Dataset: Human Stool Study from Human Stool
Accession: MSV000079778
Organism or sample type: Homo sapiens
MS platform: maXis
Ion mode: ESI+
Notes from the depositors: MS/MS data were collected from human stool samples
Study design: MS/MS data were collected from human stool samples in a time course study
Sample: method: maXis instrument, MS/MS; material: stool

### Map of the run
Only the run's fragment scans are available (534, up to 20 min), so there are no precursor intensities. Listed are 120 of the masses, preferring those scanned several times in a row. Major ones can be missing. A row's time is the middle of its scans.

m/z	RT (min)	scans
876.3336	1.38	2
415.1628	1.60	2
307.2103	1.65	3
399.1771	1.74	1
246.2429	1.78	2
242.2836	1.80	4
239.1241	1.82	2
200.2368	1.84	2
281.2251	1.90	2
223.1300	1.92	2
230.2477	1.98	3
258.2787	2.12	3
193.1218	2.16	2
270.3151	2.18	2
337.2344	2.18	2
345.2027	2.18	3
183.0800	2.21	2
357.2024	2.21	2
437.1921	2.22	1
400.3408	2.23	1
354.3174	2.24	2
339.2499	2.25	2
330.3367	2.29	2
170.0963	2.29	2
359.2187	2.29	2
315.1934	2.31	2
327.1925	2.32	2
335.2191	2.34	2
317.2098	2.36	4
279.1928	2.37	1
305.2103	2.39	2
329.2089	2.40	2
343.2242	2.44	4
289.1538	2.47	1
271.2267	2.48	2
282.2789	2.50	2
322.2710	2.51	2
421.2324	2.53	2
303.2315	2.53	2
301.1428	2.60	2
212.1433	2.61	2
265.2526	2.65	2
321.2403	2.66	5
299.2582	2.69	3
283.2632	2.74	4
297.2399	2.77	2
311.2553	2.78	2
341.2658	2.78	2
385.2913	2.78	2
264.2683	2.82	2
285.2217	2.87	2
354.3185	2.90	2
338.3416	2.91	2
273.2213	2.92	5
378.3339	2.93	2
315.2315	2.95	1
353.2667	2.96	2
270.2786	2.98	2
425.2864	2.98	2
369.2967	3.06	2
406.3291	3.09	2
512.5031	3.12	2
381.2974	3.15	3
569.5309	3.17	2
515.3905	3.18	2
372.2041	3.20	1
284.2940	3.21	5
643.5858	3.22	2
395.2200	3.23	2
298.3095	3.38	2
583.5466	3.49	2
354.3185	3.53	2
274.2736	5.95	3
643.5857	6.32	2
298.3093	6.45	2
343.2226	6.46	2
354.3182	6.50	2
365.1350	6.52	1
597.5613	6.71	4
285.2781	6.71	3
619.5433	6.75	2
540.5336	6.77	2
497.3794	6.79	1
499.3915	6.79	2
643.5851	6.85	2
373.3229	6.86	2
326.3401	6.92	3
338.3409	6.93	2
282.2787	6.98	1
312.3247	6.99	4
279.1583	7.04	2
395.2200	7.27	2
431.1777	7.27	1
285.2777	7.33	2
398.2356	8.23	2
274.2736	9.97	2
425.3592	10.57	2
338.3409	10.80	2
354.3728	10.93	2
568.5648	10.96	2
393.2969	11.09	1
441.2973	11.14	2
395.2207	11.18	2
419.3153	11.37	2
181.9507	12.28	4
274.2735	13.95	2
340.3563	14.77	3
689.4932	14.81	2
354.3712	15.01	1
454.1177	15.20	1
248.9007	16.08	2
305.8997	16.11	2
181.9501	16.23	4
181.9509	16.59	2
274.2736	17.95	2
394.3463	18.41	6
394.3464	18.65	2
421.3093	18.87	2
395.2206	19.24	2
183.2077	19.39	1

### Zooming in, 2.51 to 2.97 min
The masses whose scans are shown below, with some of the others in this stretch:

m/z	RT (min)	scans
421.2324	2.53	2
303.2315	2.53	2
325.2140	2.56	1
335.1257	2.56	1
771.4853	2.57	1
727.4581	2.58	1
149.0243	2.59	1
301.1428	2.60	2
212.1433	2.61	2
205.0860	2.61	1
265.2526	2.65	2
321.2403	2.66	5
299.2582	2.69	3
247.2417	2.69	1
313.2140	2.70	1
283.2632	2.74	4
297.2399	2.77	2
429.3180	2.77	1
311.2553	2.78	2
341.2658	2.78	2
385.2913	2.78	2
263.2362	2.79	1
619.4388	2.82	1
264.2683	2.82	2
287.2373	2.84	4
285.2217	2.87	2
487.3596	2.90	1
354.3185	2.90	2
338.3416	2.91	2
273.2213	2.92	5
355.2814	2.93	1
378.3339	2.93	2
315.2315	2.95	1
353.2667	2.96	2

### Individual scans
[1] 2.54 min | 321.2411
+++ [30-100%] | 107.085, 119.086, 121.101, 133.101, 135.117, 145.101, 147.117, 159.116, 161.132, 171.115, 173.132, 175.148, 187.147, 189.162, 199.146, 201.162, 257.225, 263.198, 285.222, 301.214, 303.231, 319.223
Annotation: Composition C20H33O3+; not identified further.
Peak assignments:
  m/z 107.085 C8H11+
  m/z 119.086 C9H11+
  m/z 121.101 C9H13+
  m/z 133.101 C10H13+
  m/z 135.117 C10H15+
  m/z 145.101 C11H13+
  m/z 147.117 C11H15+
  m/z 159.116 C12H15+
  m/z 161.132 C12H17+
  m/z 171.115 C13H15+
  m/z 173.132 C13H17+
  m/z 175.148 C13H19+
  m/z 187.147 C14H19+
  m/z 189.162 C14H21+
  m/z 201.162 C15H21+
  m/z 257.225 C19H29+ loss of CH2O2 + H2O
  m/z 263.198 C17H27O2+ loss of C3H6O
  m/z 285.222 C20H29O+ loss of 2 H2O
  m/z 303.231 C20H31O2+ loss of H2O

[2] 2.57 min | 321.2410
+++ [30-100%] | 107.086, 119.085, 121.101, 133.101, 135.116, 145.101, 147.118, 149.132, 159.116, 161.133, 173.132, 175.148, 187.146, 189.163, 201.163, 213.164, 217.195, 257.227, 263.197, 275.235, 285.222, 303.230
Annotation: C20H33O3+; most likely C20H32O3 as [M+H]+. No structure assigned.
Peak assignments:
  m/z 107.086 C8H11+
  m/z 119.085 C9H11+
  m/z 121.101 C9H13+
  m/z 133.101 C10H13+
  m/z 135.116 C10H15+
  m/z 145.101 C11H13+
  m/z 147.118 C11H15+
  m/z 149.132 C11H17+
  m/z 159.116 C12H15+
  m/z 161.133 C12H17+
  m/z 173.132 C13H17+
  m/z 175.148 C13H19+
  m/z 189.163 C14H21+
  m/z 201.163 C15H21+
  m/z 217.195 C16H25+
  m/z 257.227 C19H29+ loss of CH2O2 + H2O
  m/z 275.235 C19H31O+ loss of CH2O2
  m/z 285.222 C20H29O+ loss of 2 H2O
  m/z 303.230 C20H31O2+ loss of H2O

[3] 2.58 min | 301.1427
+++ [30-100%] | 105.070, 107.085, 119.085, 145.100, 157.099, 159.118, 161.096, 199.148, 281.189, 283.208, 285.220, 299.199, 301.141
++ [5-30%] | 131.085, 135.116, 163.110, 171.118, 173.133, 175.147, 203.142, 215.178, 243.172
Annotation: Not annotated.

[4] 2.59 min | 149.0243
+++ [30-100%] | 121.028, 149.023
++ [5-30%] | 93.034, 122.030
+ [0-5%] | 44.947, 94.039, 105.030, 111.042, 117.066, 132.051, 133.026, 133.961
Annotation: Composition C8H5O3+; not identified further. Possibly formed in the source.
Peak assignments:
  m/z 93.034 C6H5O+ loss of C2O2
  m/z 121.028 C7H5O2+ loss of CO
  m/z 149.023 precursor

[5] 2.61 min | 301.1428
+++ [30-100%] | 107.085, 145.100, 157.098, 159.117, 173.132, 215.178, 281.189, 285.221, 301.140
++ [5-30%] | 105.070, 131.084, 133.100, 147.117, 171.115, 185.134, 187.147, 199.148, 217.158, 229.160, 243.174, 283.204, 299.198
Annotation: Not annotated.

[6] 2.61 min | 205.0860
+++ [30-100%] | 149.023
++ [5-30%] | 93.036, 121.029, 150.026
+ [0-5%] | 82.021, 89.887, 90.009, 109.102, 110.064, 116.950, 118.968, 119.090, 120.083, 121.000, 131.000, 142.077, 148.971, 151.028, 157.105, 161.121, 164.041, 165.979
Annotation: C12H13O3+; most likely C12H12O3 as [M+H]+. No structure assigned.
Peak assignments:
  m/z 121.029 C7H5O2+ loss of C5H8O
  m/z 149.023 C8H5O3+ loss of C4H8

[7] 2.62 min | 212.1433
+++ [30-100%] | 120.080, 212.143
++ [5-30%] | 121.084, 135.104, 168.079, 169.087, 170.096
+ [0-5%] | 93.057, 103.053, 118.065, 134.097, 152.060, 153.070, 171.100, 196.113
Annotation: [M+H]+ of C15H17N; best candidate, uncertain: N-phenyl-4-propan-2-ylaniline, CC(C)c1ccc(Nc2ccccc2)cc1.
Peak assignments:
  m/z 120.080 C8H10N+ loss of C7H8
  m/z 134.097 C9H12N+ loss of C6H6
  m/z 153.070 C12H9+ loss of C3H9N
  m/z 170.096 C12H12N+ loss of C3H6
  m/z 212.143 precursor
Structure candidates for C15H17N [M+H]+, most likely first:
  N-phenyl-4-propan-2-ylaniline, CC(C)c1ccc(Nc2ccccc2)cc1: 0.67
  something else: 0.33

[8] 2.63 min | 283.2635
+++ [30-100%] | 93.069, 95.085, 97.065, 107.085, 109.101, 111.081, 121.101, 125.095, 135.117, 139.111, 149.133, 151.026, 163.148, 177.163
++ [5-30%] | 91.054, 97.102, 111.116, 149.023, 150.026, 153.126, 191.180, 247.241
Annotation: Composition C18H35O2+; not identified further. This scan alone may not settle the call.
Peak assignments:
  m/z 91.054 C7H7+
  m/z 93.069 C7H9+
  m/z 95.085 C7H11+
  m/z 97.065 C6H9O+
  m/z 97.102 C7H13+
  m/z 107.085 C8H11+
  m/z 109.101 C8H13+
  m/z 111.081 C7H11O+
  m/z 111.116 C8H15+
  m/z 121.101 C9H13+
  m/z 125.095 C8H13O+
  m/z 135.117 C10H15+
  m/z 139.111 C9H15O+
  m/z 149.133 C11H17+
  m/z 153.126 C10H17O+
  m/z 247.241 C18H31+ loss of 2 H2O

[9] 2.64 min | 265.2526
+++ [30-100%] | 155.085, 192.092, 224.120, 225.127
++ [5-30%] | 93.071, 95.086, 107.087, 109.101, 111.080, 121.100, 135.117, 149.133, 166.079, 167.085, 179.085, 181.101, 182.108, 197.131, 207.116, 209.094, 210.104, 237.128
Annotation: Best ion formula, uncertain: C18H33O+. This ion alone may not settle the call. Much of the strong signal is not assigned to this ion.

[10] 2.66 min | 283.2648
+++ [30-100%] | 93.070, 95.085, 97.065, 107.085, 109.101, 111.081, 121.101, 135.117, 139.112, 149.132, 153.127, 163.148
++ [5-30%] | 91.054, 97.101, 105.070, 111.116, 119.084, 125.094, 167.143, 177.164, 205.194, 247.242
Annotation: Composition C18H35O2+; not identified further. This scan alone may not settle the call.
Peak assignments:
  m/z 91.054 C7H7+
  m/z 93.070 C7H9+
  m/z 95.085 C7H11+
  m/z 97.065 C6H9O+
  m/z 97.101 C7H13+
  m/z 105.070 C8H9+
  m/z 107.085 C8H11+
  m/z 109.101 C8H13+
  m/z 111.081 C7H11O+
  m/z 111.116 C8H15+
  m/z 119.084 C9H11+
  m/z 121.101 C9H13+
  m/z 135.117 C10H15+
  m/z 139.112 C9H15O+
  m/z 149.132 C11H17+
  m/z 153.127 C10H17O+
  m/z 167.143 C11H19O+
  m/z 205.194 C15H25+
  m/z 247.242 C18H31+ loss of 2 H2O

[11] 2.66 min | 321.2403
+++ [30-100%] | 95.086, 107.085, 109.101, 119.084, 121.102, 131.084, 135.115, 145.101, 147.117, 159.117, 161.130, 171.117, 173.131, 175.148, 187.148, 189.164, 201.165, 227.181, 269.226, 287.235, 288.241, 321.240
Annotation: Best ion formula, uncertain: C18H34NaO3+. This ion alone may not settle the call.
Peak assignments:
  m/z 95.086 C7H11+
  m/z 109.101 C8H13+
  m/z 121.102 C9H13+
  m/z 147.117 C11H15+
  m/z 159.117 C12H15+
  m/z 175.148 C13H19+
  m/z 201.165 C15H21+
  m/z 321.240 precursor

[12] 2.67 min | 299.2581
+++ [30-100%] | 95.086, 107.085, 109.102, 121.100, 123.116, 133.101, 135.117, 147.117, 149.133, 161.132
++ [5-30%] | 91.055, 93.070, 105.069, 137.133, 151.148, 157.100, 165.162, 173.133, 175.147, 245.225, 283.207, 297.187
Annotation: Best ion formula, uncertain: C18H35O3+.
Peak assignments:
  m/z 91.055 C7H7+
  m/z 93.070 C7H9+
  m/z 95.086 C7H11+
  m/z 105.069 C8H9+
  m/z 107.085 C8H11+
  m/z 109.102 C8H13+
  m/z 121.100 C9H13+
  m/z 123.116 C9H15+
  m/z 133.101 C10H13+
  m/z 135.117 C10H15+
  m/z 137.133 C10H17+
  m/z 147.117 C11H15+
  m/z 149.133 C11H17+
  m/z 151.148 C11H19+
  m/z 161.132 C12H17+
  m/z 165.162 C12H21+
  m/z 245.225 C18H29+ loss of 3 H2O

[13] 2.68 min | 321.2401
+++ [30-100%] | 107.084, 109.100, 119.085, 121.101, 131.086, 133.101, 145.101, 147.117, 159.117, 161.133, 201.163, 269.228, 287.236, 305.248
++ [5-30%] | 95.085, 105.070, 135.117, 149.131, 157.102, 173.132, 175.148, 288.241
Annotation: Best ion formula, uncertain: C18H34NaO3+.
Peak assignments:
  m/z 105.070 C8H9+
  m/z 121.101 C9H13+
  m/z 131.086 C10H11+
  m/z 135.117 C10H15+
  m/z 145.101 C11H13+
  m/z 147.117 C11H15+
  m/z 159.117 C12H15+
  m/z 161.133 C12H17+
  m/z 173.132 C13H17+

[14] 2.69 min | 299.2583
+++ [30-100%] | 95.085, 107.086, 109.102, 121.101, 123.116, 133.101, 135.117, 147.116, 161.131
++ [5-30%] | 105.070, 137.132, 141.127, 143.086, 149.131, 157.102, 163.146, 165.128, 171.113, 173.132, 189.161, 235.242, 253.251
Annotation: [M+H]+ of C18H34O3; best candidate, uncertain: 10-Oxooctadecanoic acid, CCCCCCCCC(=O)CCCCCCCCC(=O)O.
Peak assignments:
  m/z 95.085 C7H11+
  m/z 105.070 C8H9+
  m/z 107.086 C8H11+
  m/z 109.102 C8H13+
  m/z 121.101 C9H13+
  m/z 123.116 C9H15+
  m/z 133.101 C10H13+
  m/z 135.117 C10H15+
  m/z 137.132 C10H17+
  m/z 141.127 C9H17O+
  m/z 147.116 C11H15+
  m/z 149.131 C11H17+
  m/z 161.131 C12H17+
  m/z 235.242 C17H31+ loss of CH2O2 + H2O
  m/z 253.251 C17H33O+ loss of CH2O2
Structure candidates for C18H34O3 [M+H]+, most likely first:
  10-Oxooctadecanoic acid, CCCCCCCCC(=O)CCCCCCCCC(=O)O: 0.57
  FA 18:1+1O, CCCCCCCCC1OC1CCCCCCCC(=O)O: 0.04
  something else: 0.39

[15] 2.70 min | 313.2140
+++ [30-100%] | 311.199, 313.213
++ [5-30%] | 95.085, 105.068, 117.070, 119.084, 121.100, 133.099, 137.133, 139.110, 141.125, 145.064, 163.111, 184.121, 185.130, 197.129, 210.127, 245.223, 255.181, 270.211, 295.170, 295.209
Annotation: Unknown.

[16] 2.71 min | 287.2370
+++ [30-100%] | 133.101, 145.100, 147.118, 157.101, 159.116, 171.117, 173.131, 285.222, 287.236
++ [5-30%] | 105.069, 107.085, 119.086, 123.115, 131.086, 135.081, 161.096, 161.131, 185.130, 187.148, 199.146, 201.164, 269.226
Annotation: Composition C20H31O+; not identified further.
Peak assignments:
  m/z 105.069 C8H9+
  m/z 107.085 C8H11+
  m/z 119.086 C9H11+
  m/z 131.086 C10H11+
  m/z 133.101 C10H13+
  m/z 135.081 C9H11O+
  m/z 145.100 C11H13+
  m/z 147.118 C11H15+
  m/z 157.101 C12H13+
  m/z 159.116 C12H15+
  m/z 161.096 C11H13O+
  m/z 161.131 C12H17+
  m/z 171.117 C13H15+
  m/z 173.131 C13H17+
  m/z 187.148 C14H19+
  m/z 199.146 C15H19+ loss of C5H12O
  m/z 201.164 C15H21+ loss of C5H10O
  m/z 269.226 C20H29+ loss of H2O
  m/z 287.236 precursor

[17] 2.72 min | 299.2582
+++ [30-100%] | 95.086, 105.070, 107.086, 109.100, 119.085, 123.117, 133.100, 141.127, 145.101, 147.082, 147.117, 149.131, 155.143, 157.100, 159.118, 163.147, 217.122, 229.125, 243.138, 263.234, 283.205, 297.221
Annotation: Best ion formula, uncertain: C18H35O3+.
Peak assignments:
  m/z 95.086 C7H11+
  m/z 105.070 C8H9+
  m/z 107.086 C8H11+
  m/z 109.100 C8H13+
  m/z 119.085 C9H11+
  m/z 123.117 C9H15+
  m/z 133.100 C10H13+
  m/z 141.127 C9H17O+
  m/z 145.101 C11H13+
  m/z 147.117 C11H15+
  m/z 149.131 C11H17+
  m/z 155.143 C10H19O+
  m/z 159.118 C12H15+
  m/z 163.147 C12H19+
  m/z 263.234 C18H31O+ loss of 2 H2O

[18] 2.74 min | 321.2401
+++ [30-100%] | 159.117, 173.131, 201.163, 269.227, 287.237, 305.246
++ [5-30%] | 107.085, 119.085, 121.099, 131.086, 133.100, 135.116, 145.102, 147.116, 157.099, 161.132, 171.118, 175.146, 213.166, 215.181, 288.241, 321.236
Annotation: Appears at about the same time as scan 14, and together they fit one molecule, C18H34O3, as [M+H]+ there and [M+Na]+ here. Without that clue: Composition C20H33O3+; not identified further. This scan alone may not settle the call.
Peak assignments:
  m/z 107.085 C8H11+
  m/z 119.085 C9H11+
  m/z 131.086 C10H11+
  m/z 133.100 C10H13+
  m/z 135.116 C10H15+
  m/z 145.102 C11H13+
  m/z 147.116 C11H15+
  m/z 159.117 C12H15+
  m/z 161.132 C12H17+
  m/z 171.118 C13H15+
  m/z 173.131 C13H17+
  m/z 175.146 C13H19+
  m/z 201.163 C15H21+
  m/z 215.181 C16H23+

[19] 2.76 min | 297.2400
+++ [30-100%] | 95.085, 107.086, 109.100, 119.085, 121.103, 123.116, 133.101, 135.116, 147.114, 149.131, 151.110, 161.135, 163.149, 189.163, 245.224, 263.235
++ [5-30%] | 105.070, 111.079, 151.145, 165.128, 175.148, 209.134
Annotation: Best ion formula, uncertain: C18H33O3+.
Peak assignments:
  m/z 95.085 C7H11+
  m/z 105.070 C8H9+
  m/z 107.086 C8H11+
  m/z 109.100 C8H13+
  m/z 111.079 C7H11O+
  m/z 119.085 C9H11+
  m/z 121.103 C9H13+
  m/z 123.116 C9H15+
  m/z 133.101 C10H13+
  m/z 135.116 C10H15+
  m/z 149.131 C11H17+
  m/z 151.110 C10H15O+
  m/z 163.149 C12H19+
  m/z 165.128 C11H17O+

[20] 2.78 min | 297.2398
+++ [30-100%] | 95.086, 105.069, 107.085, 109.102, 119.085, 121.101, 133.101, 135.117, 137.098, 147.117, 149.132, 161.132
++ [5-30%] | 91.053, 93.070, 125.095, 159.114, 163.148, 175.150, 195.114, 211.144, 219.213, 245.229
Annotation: Small ions: 109.102 C8H13+, 95.086 C7H11+. Ranked ion formulas (unconfirmed): C18H33O3+, score 0.40.

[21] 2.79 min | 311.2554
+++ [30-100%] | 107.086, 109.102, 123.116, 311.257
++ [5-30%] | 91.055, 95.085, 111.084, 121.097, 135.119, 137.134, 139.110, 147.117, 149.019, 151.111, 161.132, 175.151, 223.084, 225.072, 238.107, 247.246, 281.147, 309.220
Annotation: Small ions: 137.134 C10H17+, 135.119 C10H15+, 107.086 C8H11+. Ranked ion formulas (unconfirmed): C19H35O3+, score 0.17.

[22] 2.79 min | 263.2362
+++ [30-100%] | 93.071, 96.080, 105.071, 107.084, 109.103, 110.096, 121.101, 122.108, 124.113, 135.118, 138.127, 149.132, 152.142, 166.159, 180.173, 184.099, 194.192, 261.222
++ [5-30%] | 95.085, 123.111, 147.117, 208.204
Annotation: Small ions: 135.118 C10H15+, 93.071 C7H9+.

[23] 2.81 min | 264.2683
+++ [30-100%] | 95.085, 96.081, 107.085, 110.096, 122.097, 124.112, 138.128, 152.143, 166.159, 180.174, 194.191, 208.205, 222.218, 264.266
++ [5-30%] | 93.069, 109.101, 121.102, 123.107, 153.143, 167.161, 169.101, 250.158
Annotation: C18H34N+; most likely C18H33N as [M+H]+. No structure assigned.
Peak assignments:
  m/z 93.069 C7H9+
  m/z 95.085 C7H11+
  m/z 96.081 C6H10N+
  m/z 107.085 C8H11+
  m/z 109.101 C8H13+
  m/z 110.096 C7H12N+
  m/z 121.102 C9H13+
  m/z 122.097 C8H12N+
  m/z 124.112 C8H14N+
  m/z 138.128 C9H16N+
  m/z 152.143 C10H18N+
  m/z 166.159 C11H20N+ loss of C7H14
  m/z 180.174 C12H22N+ loss of C6H12
  m/z 194.191 C13H24N+ loss of C5H10
  m/z 208.205 C14H26N+ loss of C4H8
  m/z 264.266 precursor
Structure candidates for C18H33N [M+H]+, most likely first:
  octadec-10-enenitrile, CCCCCCCC=CCCCCCCCCC#N: 0.25
  something else: 0.75

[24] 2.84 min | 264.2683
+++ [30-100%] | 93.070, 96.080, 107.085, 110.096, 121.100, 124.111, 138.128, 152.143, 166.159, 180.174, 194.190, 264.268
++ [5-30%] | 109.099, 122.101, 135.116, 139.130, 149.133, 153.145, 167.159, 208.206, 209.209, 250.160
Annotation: C18H34N+; most likely C18H33N as [M+H]+. No structure assigned.
Peak assignments:
  m/z 93.070 C7H9+
  m/z 96.080 C6H10N+
  m/z 107.085 C8H11+
  m/z 110.096 C7H12N+
  m/z 121.100 C9H13+
  m/z 124.111 C8H14N+
  m/z 135.116 C10H15+
  m/z 138.128 C9H16N+
  m/z 149.133 C11H17+
  m/z 152.143 C10H18N+
  m/z 166.159 C11H20N+ loss of C7H14
  m/z 180.174 C12H22N+ loss of C6H12
  m/z 194.190 C13H24N+ loss of C5H10
  m/z 208.206 C14H26N+ loss of C4H8
  m/z 264.268 precursor
Structure candidates for C18H33N [M+H]+, most likely first:
  octadec-10-enenitrile, CCCCCCCC=CCCCCCCCCC#N: 0.25
  something else: 0.75

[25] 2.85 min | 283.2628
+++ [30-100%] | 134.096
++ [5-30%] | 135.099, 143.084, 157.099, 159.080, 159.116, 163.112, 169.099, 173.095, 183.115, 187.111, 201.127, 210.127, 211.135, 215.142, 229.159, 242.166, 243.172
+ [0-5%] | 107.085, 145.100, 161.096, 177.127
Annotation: Best ion formula, uncertain: C18H35O2+. This scan alone may not settle the call. Much of the strong signal is not assigned to this ion.

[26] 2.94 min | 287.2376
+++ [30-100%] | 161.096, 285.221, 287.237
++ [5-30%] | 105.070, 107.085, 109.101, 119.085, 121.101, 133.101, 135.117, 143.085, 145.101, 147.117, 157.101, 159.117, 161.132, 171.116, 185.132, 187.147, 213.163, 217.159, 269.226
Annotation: Composition C20H31O+; not identified further.
Peak assignments:
  m/z 105.070 C8H9+
  m/z 107.085 C8H11+
  m/z 109.101 C8H13+
  m/z 119.085 C9H11+
  m/z 121.101 C9H13+
  m/z 133.101 C10H13+
  m/z 135.117 C10H15+
  m/z 143.085 C11H11+
  m/z 145.101 C11H13+
  m/z 147.117 C11H15+
  m/z 157.101 C12H13+
  m/z 159.117 C12H15+
  m/z 161.096 C11H13O+
  m/z 161.132 C12H17+
  m/z 171.116 C13H15+
  m/z 185.132 C14H17+
  m/z 187.147 C14H19+
  m/z 213.163 C16H21+ loss of C4H10O
  m/z 217.159 C15H21O+ loss of C5H10
  m/z 269.226 C20H29+ loss of H2O
  m/z 287.237 precursor

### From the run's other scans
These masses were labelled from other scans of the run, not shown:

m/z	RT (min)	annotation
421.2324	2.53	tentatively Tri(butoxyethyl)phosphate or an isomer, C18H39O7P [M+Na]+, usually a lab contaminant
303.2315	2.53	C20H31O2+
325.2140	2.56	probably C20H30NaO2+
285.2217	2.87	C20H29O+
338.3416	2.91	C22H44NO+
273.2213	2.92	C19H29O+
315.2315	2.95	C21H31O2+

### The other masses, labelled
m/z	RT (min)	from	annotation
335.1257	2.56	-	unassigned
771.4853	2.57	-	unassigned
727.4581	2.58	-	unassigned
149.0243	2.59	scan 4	probably C8H5O3+
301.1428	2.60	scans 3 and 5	unassigned
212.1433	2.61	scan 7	tentatively N-phenyl-4-propan-2-ylaniline, C15H17N [M+H]+, usually a lab contaminant
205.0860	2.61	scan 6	probably C12H12O3 [M+H]+
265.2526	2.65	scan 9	tentatively C18H33O+ (the spectrum may be mixed)
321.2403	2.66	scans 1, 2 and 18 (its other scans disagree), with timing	probably C20H32O3 [M+H]+, though it may just be [M+Na]+ of the molecule that gives 299.2582 (tentatively 10-Oxooctadecanoic acid)
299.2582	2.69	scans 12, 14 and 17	tentatively 10-Oxooctadecanoic acid, C18H34O3 [M+H]+
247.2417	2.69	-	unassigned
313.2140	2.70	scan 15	unassigned
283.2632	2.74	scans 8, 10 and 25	probably C18H35O2+
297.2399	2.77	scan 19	tentatively C18H33O3+
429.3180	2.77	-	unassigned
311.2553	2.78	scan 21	unassigned
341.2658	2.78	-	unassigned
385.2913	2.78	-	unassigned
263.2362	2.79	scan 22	unassigned
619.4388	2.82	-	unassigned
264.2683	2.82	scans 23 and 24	probably C18H33N [M+H]+
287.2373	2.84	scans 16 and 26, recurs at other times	C20H31O+ (perhaps background, or a peak's tail)
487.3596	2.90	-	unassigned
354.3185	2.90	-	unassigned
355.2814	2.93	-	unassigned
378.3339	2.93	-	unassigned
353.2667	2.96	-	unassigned